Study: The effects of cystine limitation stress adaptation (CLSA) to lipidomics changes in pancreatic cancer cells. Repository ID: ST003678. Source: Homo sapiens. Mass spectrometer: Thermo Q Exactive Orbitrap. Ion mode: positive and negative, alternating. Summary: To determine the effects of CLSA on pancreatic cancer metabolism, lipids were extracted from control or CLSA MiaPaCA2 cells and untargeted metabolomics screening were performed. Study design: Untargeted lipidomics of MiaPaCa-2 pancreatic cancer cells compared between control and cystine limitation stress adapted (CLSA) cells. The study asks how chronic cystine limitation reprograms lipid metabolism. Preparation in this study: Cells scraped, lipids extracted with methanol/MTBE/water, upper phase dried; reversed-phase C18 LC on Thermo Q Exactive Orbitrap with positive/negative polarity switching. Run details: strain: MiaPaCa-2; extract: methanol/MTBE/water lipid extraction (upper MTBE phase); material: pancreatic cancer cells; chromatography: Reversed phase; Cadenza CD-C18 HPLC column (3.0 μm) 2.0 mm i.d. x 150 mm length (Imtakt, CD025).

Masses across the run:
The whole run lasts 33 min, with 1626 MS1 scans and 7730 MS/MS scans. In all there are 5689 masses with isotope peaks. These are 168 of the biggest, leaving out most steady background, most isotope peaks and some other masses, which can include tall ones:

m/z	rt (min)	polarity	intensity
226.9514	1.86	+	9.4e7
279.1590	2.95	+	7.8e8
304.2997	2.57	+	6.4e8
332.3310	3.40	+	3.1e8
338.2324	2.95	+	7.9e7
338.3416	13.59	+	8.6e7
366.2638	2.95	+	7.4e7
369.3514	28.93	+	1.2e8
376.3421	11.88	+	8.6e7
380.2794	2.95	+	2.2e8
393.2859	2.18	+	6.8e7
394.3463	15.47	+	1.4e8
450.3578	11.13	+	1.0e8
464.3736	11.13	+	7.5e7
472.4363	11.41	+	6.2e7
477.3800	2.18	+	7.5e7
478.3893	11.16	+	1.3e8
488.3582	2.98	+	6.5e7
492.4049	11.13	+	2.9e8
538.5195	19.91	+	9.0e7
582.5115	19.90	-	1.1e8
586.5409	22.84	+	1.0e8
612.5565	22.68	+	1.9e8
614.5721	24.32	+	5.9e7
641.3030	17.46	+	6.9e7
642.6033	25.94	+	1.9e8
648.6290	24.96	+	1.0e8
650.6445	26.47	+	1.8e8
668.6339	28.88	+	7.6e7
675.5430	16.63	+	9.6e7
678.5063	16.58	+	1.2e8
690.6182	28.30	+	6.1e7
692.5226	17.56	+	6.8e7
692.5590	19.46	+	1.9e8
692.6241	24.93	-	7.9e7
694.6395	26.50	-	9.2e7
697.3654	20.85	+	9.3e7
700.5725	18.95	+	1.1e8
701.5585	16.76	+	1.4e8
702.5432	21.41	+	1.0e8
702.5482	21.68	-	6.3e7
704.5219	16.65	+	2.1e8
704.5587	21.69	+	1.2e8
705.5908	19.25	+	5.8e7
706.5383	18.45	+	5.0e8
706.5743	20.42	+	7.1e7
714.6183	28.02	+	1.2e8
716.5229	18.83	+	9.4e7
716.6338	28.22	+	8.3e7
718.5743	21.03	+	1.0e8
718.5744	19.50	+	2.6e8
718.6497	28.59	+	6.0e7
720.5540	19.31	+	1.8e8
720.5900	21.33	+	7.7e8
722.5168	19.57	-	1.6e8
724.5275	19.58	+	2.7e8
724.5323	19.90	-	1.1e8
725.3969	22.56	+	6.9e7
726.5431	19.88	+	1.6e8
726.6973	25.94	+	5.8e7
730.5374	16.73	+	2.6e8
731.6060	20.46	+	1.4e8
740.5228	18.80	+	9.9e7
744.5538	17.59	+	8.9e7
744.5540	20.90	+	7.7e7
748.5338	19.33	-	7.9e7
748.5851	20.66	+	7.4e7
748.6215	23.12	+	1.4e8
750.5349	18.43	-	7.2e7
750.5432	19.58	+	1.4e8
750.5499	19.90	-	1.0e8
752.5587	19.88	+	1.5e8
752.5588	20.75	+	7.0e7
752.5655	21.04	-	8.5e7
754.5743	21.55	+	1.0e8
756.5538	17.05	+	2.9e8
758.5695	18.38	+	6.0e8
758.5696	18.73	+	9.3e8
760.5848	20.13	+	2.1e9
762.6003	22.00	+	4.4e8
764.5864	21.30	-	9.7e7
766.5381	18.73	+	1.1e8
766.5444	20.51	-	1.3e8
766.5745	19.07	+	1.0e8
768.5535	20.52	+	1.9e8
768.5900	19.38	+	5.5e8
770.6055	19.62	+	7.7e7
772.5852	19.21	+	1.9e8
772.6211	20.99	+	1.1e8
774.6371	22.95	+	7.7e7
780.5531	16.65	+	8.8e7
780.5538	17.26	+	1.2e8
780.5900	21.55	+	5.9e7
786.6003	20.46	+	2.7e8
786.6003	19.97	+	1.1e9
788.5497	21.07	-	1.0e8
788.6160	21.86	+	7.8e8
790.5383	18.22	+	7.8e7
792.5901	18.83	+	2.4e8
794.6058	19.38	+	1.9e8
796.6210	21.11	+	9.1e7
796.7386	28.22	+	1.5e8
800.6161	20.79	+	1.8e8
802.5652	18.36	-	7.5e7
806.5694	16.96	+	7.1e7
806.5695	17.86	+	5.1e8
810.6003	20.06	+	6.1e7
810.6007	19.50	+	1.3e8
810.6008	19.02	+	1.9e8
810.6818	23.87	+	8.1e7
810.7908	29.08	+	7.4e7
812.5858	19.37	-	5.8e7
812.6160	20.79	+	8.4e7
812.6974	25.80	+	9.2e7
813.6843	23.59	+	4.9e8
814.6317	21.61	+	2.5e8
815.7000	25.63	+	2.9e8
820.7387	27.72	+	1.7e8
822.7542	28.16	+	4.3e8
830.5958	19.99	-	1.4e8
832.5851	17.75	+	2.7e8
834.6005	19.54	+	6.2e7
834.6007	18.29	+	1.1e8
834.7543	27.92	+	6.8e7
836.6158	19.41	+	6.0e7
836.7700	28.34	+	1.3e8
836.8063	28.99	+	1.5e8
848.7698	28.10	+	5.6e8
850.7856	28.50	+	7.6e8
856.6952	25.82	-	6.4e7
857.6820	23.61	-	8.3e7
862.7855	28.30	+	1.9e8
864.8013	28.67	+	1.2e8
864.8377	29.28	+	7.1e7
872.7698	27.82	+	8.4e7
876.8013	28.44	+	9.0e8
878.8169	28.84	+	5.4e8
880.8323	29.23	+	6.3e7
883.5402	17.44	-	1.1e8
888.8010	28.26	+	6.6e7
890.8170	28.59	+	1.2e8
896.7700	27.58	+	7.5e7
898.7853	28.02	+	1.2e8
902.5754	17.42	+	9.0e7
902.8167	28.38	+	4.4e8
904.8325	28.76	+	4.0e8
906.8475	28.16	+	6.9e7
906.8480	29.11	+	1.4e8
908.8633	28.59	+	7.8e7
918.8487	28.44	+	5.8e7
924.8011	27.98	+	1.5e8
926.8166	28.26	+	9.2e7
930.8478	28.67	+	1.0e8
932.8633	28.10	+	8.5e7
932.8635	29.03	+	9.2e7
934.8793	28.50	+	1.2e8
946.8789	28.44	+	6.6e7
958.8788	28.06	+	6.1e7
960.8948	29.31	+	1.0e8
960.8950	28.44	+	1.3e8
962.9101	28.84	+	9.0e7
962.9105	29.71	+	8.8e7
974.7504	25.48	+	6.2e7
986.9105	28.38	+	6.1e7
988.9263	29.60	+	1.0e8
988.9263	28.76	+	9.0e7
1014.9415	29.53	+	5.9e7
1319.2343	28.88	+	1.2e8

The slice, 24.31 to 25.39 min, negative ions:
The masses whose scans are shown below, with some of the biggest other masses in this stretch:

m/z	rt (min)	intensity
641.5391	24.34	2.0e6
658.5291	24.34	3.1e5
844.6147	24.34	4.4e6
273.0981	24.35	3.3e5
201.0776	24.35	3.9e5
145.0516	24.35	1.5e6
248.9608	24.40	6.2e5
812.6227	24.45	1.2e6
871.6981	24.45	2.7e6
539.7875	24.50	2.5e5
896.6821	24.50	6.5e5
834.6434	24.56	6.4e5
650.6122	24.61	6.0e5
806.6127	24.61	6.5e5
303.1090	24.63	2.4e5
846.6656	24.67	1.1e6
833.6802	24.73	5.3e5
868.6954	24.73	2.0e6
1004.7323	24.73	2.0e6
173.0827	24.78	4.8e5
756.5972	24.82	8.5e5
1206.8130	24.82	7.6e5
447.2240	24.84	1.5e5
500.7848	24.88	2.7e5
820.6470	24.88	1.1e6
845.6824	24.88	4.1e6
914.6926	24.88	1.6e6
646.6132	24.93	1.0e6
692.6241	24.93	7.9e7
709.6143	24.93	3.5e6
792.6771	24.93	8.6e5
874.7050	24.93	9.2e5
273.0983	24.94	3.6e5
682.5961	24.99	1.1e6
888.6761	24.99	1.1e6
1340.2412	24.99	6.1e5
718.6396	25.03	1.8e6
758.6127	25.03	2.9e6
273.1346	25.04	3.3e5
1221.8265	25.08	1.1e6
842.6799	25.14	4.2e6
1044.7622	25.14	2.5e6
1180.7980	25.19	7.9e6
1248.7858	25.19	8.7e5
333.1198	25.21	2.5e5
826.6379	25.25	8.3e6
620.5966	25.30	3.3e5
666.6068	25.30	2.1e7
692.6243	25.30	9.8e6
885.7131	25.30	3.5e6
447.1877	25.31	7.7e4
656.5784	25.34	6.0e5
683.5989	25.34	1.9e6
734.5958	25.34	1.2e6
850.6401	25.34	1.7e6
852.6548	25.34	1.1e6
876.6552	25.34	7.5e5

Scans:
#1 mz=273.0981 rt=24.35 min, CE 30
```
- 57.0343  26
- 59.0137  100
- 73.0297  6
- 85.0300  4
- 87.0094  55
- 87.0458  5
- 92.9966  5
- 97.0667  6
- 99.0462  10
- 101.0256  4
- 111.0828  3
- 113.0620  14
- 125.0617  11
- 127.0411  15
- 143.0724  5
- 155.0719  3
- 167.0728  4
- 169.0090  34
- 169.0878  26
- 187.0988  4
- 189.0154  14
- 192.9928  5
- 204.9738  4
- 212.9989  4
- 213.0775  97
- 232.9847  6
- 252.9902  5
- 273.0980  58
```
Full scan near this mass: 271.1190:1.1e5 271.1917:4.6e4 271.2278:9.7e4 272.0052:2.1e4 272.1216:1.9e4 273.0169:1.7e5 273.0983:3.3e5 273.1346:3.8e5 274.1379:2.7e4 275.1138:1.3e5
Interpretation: The ion is C12H17O7-.
Peak formulas, by exact mass: 273.0980 precursor; 213.0775 C10H13O5-; 169.0878 C9H13O3-; 143.0724 C7H11O3-; 127.0411 C6H7O3-; 125.0617 C7H9O2-; 99.0462 C5H7O2-; 97.0667 C6H9O-; 87.0458 C4H7O2-; 87.0094 C3H3O3-; 85.0300 C4H5O2-; 73.0297 C3H5O2-; 59.0137 C2H3O2-; 57.0343 C3H5O-

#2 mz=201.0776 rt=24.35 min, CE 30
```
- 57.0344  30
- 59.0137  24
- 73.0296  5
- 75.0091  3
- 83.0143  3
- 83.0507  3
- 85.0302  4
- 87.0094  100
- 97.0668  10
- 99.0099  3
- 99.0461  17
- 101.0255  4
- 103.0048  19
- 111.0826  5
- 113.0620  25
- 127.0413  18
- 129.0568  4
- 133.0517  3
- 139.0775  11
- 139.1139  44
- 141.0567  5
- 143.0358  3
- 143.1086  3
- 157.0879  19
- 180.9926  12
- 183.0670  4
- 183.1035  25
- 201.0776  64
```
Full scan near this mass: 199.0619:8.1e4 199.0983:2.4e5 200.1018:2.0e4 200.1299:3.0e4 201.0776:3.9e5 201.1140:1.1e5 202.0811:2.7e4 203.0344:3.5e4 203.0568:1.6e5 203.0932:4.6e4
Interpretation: Tentative composition C9H13O5-.
Peak formulas, by exact mass: 201.0776 precursor; 157.0879 C8H13O3-; 141.0567 C7H9O3-; 139.0775 C8H11O2-; 129.0568 C6H9O3-; 111.0826 C7H11O-; 101.0255 C4H5O3-; 99.0461 C5H7O2-; 97.0668 C6H9O-; 87.0094 C3H3O3-; 73.0296 C3H5O2-; 59.0137 C2H3O2-; 57.0344 C3H5O-

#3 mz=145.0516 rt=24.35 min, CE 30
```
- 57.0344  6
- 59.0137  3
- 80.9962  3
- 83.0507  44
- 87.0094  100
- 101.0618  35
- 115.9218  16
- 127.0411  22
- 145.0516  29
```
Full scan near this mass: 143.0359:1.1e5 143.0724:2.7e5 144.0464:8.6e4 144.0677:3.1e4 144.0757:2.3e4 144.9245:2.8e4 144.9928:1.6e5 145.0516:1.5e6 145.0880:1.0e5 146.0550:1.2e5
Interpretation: Tentative composition C6H9O4-.
Peak formulas, by exact mass: 145.0516 precursor; 127.0411 C6H7O3-; 101.0618 C5H9O2-; 87.0094 C3H3O3-; 83.0507 C5H7O-; 57.0344 C3H5O-

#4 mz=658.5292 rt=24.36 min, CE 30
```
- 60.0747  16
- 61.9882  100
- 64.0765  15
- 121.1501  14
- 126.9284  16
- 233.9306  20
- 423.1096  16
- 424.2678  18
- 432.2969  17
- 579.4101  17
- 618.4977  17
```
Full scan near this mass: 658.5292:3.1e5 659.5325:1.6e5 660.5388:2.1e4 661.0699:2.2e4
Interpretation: Formula candidates: C37H72NO8-, score 0.09.

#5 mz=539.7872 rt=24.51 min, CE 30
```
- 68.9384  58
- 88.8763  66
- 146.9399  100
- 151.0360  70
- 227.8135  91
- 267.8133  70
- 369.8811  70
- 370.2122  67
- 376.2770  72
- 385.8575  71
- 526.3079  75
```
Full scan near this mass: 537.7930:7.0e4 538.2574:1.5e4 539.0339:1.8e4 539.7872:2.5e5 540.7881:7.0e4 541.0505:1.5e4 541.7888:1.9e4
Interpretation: Likely inorganic or metal-containing ion.

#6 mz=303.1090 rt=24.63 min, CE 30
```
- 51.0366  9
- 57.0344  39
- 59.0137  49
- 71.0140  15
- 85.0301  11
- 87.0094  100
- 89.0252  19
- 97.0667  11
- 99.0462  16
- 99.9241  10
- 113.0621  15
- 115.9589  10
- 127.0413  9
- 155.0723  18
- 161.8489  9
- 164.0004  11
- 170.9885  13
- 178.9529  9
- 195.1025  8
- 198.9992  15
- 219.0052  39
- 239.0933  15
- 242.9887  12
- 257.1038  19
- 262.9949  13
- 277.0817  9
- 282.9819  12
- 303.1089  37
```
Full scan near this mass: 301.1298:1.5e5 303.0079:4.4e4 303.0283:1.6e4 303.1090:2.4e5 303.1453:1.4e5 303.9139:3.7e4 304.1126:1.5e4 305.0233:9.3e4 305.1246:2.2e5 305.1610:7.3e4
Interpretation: The ion is C13H19O8-.
Peak formulas, by exact mass: 303.1089 precursor; 257.1038 C12H17O6-; 239.0933 C12H15O5-; 195.1025 C11H15O3-; 155.0723 C8H11O3-; 99.0462 C5H7O2-; 97.0667 C6H9O-; 89.0252 C3H5O3-; 87.0094 C3H3O3-; 85.0301 C4H5O2-; 71.0140 C3H3O2-; 59.0137 C2H3O2-; 57.0344 C3H5O-

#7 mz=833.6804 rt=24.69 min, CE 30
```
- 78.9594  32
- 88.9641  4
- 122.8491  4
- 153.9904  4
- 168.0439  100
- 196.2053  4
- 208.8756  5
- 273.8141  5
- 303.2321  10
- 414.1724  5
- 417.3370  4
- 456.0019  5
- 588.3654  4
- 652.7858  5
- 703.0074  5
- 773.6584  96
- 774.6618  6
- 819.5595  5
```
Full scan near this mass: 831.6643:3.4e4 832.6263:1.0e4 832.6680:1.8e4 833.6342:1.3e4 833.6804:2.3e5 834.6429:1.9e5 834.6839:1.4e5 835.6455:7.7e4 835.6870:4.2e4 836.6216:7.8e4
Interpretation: [M+HCOO]- of SM 40:0;O2, C45H93N2O6P.
Peak formulas, by exact mass: 773.6584 C44H90N2O6P-; 417.3370 C27H45O3-; 303.2321 C20H31O2-; 168.0439 C4H11NO4P-; 78.9594 O3P-

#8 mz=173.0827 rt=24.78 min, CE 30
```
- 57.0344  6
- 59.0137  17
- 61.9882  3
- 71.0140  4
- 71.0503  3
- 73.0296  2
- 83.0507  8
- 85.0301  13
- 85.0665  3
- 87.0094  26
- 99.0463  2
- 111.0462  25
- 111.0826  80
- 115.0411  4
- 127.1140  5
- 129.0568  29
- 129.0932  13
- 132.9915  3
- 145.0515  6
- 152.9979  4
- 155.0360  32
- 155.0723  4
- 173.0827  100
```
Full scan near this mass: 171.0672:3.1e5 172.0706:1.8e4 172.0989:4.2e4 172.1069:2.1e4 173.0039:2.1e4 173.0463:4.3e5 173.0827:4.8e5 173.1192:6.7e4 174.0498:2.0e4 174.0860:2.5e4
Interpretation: C8H13O4-; most likely C8H14O4 as [M-H]-. No structure assigned.
Peak formulas, by exact mass: 173.0827 precursor; 155.0723 C8H11O3-; 145.0515 C6H9O4-; 129.0932 C7H13O2-; 115.0411 C5H7O3-; 111.0826 C7H11O-; 111.0462 C6H7O2-; 87.0094 C3H3O3-; 85.0665 C5H9O-; 85.0301 C4H5O2-; 83.0507 C5H7O-; 71.0503 C4H7O-; 71.0140 C3H3O2-; 59.0137 C2H3O2-; 57.0344 C3H5O-

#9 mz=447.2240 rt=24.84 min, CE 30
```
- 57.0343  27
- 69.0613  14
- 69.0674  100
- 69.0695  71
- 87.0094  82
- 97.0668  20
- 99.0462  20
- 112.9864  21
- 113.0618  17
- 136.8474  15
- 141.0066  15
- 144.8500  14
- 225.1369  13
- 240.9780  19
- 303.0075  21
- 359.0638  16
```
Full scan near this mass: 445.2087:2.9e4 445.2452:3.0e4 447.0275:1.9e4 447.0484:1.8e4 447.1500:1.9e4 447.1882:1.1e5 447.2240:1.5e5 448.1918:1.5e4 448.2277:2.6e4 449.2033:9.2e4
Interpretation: Fragments with one fitting formula: 87.0094 C3H3O3-, 57.0343 C3H5O-. The spectrum may be mixed.

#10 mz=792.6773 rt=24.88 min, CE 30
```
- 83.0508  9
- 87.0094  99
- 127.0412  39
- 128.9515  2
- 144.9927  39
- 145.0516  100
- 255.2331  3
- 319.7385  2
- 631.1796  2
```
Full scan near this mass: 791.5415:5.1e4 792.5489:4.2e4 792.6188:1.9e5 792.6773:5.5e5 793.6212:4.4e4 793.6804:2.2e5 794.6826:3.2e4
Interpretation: Fragments with one fitting formula: 87.0094 C3H3O3-, 83.0508 C5H7O-.

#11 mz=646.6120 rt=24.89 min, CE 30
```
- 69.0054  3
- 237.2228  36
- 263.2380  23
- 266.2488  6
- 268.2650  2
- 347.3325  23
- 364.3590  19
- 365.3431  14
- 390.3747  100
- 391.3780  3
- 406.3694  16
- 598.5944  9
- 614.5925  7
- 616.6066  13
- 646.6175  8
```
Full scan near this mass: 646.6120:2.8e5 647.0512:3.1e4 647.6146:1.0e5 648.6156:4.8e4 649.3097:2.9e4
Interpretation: The ion is C42H80NO3-. Class: Sphingolipids.
Peak formulas, by exact mass: 646.6175 precursor; 616.6066 C41H78NO2-; 598.5944 C41H76NO-; 406.3694 C26H48NO2-; 390.3747 C26H48NO-; 365.3431 C24H45O2-; 364.3590 C24H46NO-; 347.3325 C24H43O-; 266.2488 C17H32NO-; 263.2380 C18H31O-; 237.2228 C16H29O-

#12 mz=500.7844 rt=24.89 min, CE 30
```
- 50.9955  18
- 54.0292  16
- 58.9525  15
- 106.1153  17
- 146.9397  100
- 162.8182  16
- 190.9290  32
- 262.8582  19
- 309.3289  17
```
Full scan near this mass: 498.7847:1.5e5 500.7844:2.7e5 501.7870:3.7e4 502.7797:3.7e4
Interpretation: Likely inorganic or metal-containing ion.

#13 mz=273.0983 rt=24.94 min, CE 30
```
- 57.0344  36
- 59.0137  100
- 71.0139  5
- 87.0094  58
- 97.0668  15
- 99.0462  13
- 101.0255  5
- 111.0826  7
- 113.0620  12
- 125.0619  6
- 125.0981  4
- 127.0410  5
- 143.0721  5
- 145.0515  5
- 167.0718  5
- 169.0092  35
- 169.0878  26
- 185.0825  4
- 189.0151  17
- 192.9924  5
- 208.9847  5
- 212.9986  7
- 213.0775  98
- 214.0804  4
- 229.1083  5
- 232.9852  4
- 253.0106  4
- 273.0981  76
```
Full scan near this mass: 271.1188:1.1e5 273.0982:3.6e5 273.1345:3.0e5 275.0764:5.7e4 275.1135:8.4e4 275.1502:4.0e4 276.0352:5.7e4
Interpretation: The ion is C12H17O7-.
Peak formulas, by exact mass: 273.0981 precursor; 229.1083 C11H17O5-; 213.0775 C10H13O5-; 185.0825 C9H13O4-; 169.0878 C9H13O3-; 167.0718 C9H11O3-; 145.0515 C6H9O4-; 143.0721 C7H11O3-; 127.0410 C6H7O3-; 125.0981 C8H13O-; 111.0826 C7H11O-; 99.0462 C5H7O2-; 97.0668 C6H9O-; 87.0094 C3H3O3-; 71.0139 C3H3O2-; 59.0137 C2H3O2-; 57.0344 C3H5O-

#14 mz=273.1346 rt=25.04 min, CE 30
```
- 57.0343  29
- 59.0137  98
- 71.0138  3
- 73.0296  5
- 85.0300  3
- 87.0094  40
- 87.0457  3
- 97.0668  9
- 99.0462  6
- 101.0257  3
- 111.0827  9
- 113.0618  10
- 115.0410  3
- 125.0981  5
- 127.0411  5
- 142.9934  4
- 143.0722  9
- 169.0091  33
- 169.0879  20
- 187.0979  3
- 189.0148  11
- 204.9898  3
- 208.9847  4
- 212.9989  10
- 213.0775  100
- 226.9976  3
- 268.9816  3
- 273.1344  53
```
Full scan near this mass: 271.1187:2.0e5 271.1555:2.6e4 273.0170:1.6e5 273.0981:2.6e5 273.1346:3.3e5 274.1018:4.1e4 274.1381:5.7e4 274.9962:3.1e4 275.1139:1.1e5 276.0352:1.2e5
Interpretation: The ion is C13H21O6-.
Peak formulas, by exact mass: 273.1344 precursor; 213.0775 C10H13O5-; 169.0879 C9H13O3-; 143.0722 C7H11O3-; 127.0411 C6H7O3-; 125.0981 C8H13O-; 113.0618 C6H9O2-; 99.0462 C5H7O2-; 97.0668 C6H9O-; 87.0094 C3H3O3-; 73.0296 C3H5O2-; 59.0137 C2H3O2-; 57.0343 C3H5O-

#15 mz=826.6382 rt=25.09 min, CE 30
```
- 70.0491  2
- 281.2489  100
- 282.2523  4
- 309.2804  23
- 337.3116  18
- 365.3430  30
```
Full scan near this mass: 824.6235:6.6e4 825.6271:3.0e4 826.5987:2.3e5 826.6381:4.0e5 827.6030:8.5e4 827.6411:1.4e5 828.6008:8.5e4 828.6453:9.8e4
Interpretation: [M-H]- of PE 42:2, C47H90NO8P.
Peak formulas, by exact mass: 365.3430 C24H45O2-; 337.3116 C22H41O2-; 309.2804 C20H37O2-; 281.2489 C18H33O2-

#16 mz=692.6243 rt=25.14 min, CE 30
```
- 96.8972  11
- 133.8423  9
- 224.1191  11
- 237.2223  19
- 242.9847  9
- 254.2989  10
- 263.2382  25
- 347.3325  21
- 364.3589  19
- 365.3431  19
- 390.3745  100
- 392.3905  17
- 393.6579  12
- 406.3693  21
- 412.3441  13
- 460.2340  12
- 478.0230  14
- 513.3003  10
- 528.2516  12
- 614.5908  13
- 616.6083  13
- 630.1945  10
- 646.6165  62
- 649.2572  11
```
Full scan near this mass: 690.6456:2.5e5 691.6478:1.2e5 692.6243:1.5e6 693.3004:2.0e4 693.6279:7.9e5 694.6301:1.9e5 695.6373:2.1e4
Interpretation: The ion is C43H82NO5-. Class: Sphingolipids.
Peak formulas, by exact mass: 646.6165 C42H80NO3-; 614.5908 C41H76NO2-; 412.3441 C24H46NO4-; 406.3693 C26H48NO2-; 392.3905 C26H50NO-; 390.3745 C26H48NO-; 365.3431 C24H45O2-; 364.3589 C24H46NO-; 347.3325 C24H43O-; 263.2382 C18H31O-; 237.2223 C16H29O-

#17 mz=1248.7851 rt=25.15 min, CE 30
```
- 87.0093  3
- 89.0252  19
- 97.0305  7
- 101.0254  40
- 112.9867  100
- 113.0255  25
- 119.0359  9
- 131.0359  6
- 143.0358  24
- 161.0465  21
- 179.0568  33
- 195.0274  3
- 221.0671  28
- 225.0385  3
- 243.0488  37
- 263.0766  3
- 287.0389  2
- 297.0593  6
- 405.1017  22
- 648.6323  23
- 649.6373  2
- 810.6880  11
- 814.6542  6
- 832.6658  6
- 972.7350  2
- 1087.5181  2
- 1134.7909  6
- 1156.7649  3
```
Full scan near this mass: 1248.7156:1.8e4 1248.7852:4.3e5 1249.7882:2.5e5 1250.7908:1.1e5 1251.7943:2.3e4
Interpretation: The ion is C62H115NNaO22-. This ion alone may not settle the call.
Peak formulas, by exact mass: 405.1017 C14H22NaO12-; 297.0593 C11H14NaO8-; 243.0488 C8H12NaO7-; 221.0671 C8H13O7-; 179.0568 C6H11O6-; 161.0465 C6H9O5-; 143.0358 C6H7O4-; 131.0359 C5H7O4-; 119.0359 C4H7O4-; 113.0255 C5H5O3-; 112.9867 C2H2NaO4-; 101.0254 C4H5O3-; 97.0305 C5H5O2-; 89.0252 C3H5O3-

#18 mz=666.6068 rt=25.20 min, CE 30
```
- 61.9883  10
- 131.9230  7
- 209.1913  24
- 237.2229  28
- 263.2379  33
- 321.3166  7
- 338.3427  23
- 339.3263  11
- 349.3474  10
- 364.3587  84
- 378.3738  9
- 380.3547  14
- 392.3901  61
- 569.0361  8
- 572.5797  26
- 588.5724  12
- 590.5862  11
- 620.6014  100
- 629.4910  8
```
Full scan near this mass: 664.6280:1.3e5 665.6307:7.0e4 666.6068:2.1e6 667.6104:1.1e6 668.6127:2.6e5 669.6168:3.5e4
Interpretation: The ion is C41H80NO5-. Class: Sphingolipids.
Peak formulas, by exact mass: 620.6014 C40H78NO3-; 590.5862 C39H76NO2-; 588.5724 C39H74NO2-; 572.5797 C39H74NO-; 392.3901 C26H50NO-; 380.3547 C24H46NO2-; 378.3738 C25H48NO-; 364.3587 C24H46NO-; 349.3474 C24H45O-; 339.3263 C22H43O2-; 338.3427 C22H44NO-; 321.3166 C22H41O-; 263.2379 C18H31O-; 237.2229 C16H29O-; 209.1913 C14H25O-

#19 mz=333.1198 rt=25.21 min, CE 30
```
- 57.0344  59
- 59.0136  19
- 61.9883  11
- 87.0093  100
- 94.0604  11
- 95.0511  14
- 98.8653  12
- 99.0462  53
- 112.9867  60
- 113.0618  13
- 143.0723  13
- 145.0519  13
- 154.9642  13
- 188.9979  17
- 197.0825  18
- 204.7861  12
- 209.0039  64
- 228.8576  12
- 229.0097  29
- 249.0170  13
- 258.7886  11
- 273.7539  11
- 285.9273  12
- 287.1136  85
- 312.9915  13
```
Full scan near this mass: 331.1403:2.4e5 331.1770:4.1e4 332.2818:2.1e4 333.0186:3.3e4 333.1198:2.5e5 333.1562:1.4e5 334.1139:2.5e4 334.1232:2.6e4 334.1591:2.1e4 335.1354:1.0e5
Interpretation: Precursor loses CH2O2 to 287.1136. Fragments with one fitting formula: 87.0093 C3H3O3-, 59.0136 C2H3O2-, 57.0344 C3H5O-.

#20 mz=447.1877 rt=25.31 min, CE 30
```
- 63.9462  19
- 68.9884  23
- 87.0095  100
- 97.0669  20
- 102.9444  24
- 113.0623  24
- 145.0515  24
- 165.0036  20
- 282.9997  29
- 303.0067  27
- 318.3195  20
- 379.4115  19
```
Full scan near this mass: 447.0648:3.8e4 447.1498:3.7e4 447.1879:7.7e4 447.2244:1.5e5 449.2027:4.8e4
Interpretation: Tentative composition C20H31O11-. Much of the strong signal is not assigned to this ion. The spectrum may be mixed.

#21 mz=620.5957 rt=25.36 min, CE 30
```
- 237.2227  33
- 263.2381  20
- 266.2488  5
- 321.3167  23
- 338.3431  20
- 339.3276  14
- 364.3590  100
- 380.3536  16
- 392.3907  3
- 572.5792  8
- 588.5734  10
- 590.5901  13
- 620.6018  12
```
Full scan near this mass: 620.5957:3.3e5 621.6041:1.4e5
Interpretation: Cer 40:1;O2, C40H79NO3, [M-H]- (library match). Only the total of carbons and double bonds is known. (ceramide).
Peak formulas, by exact mass: 620.6018 precursor; 590.5901 C39H76NO2-; 588.5734 C39H74NO2-; 572.5792 C39H74NO-; 392.3907 C26H50NO-; 380.3536 C24H46NO2-; 364.3590 C24H46NO-; 339.3276 C22H43O2-; 338.3431 C22H44NO-; 321.3167 C22H41O-; 263.2381 C18H31O-; 237.2227 C16H29O-

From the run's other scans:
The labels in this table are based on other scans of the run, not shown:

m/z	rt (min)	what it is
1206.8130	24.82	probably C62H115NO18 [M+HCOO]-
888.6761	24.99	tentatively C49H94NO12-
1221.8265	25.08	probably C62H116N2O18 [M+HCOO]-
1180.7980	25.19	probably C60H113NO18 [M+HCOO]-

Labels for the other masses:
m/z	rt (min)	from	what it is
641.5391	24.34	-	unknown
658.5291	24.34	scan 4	unknown
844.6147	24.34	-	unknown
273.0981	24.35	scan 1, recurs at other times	C12H17O7- (perhaps background, or a peak's tail)
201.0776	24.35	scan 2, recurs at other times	tentatively C9H13O5- (perhaps background, or a peak's tail)
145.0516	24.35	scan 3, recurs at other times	tentatively C6H9O4- (perhaps background, or a peak's tail)
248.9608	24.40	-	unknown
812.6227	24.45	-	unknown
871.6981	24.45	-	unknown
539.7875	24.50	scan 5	probably an inorganic or metal-containing ion
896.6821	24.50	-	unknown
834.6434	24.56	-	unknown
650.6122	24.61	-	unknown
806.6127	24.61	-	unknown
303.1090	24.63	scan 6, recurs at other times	C13H19O8- (perhaps background, or a peak's tail)
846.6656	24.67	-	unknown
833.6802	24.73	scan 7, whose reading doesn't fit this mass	unknown
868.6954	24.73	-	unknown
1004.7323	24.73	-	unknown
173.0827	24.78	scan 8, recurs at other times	probably C8H14O4 [M-H]- (perhaps background, or a peak's tail)
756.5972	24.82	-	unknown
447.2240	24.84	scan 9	unknown
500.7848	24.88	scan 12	probably an inorganic or metal-containing ion
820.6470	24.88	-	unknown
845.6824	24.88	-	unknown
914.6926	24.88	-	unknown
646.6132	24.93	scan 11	C42H80NO3-
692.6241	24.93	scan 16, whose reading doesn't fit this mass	unknown
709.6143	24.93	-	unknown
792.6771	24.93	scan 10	unknown
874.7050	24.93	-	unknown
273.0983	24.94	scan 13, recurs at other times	C12H17O7- (perhaps background, or a peak's tail)
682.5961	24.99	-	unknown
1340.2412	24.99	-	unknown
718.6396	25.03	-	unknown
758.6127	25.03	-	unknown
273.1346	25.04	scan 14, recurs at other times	C13H21O6- (perhaps background, or a peak's tail)
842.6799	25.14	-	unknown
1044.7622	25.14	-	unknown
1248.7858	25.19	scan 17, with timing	probably [M+HCOO+HCOONa]- of the molecule that gives 1180.7980 (C60H113NO18)
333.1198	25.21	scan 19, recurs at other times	unknown (perhaps background, or a peak's tail)
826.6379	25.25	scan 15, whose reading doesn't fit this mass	unknown
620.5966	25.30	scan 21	putatively Cer 40:1;O2, C40H79NO3 [M-H]-
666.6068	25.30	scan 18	C41H80NO5-, which with 656.5784, 683.5989 and 734.5958 fits [M+HCOO]- of C40H79NO3
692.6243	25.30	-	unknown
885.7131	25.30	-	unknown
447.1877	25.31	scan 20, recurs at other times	tentatively C20H31O11- (the spectrum may be mixed) (perhaps background, or a peak's tail)
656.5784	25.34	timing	probably [M+Cl]- of the molecule that gives 666.6068 (C40H79NO3)
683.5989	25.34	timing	probably [M+NO3]- of the molecule that gives 666.6068 (C40H79NO3)
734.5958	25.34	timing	probably [M+HCOO+HCOONa]- of the molecule that gives 666.6068 (C40H79NO3)
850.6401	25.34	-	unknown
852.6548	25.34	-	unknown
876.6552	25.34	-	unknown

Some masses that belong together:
- At 25.19 min, 2 masses probably come from one molecule, C60H113NO18: 1180.7980 [M+HCOO]- and 1248.7858 [M+HCOO+HCOONa]-.
- At 25.30 min, 4 masses probably come from one molecule, C40H79NO3: 666.6068 [M+HCOO]-, 656.5784 [M+Cl]-, 683.5989 [M+NO3]- and 734.5958 [M+HCOO+HCOONa]-.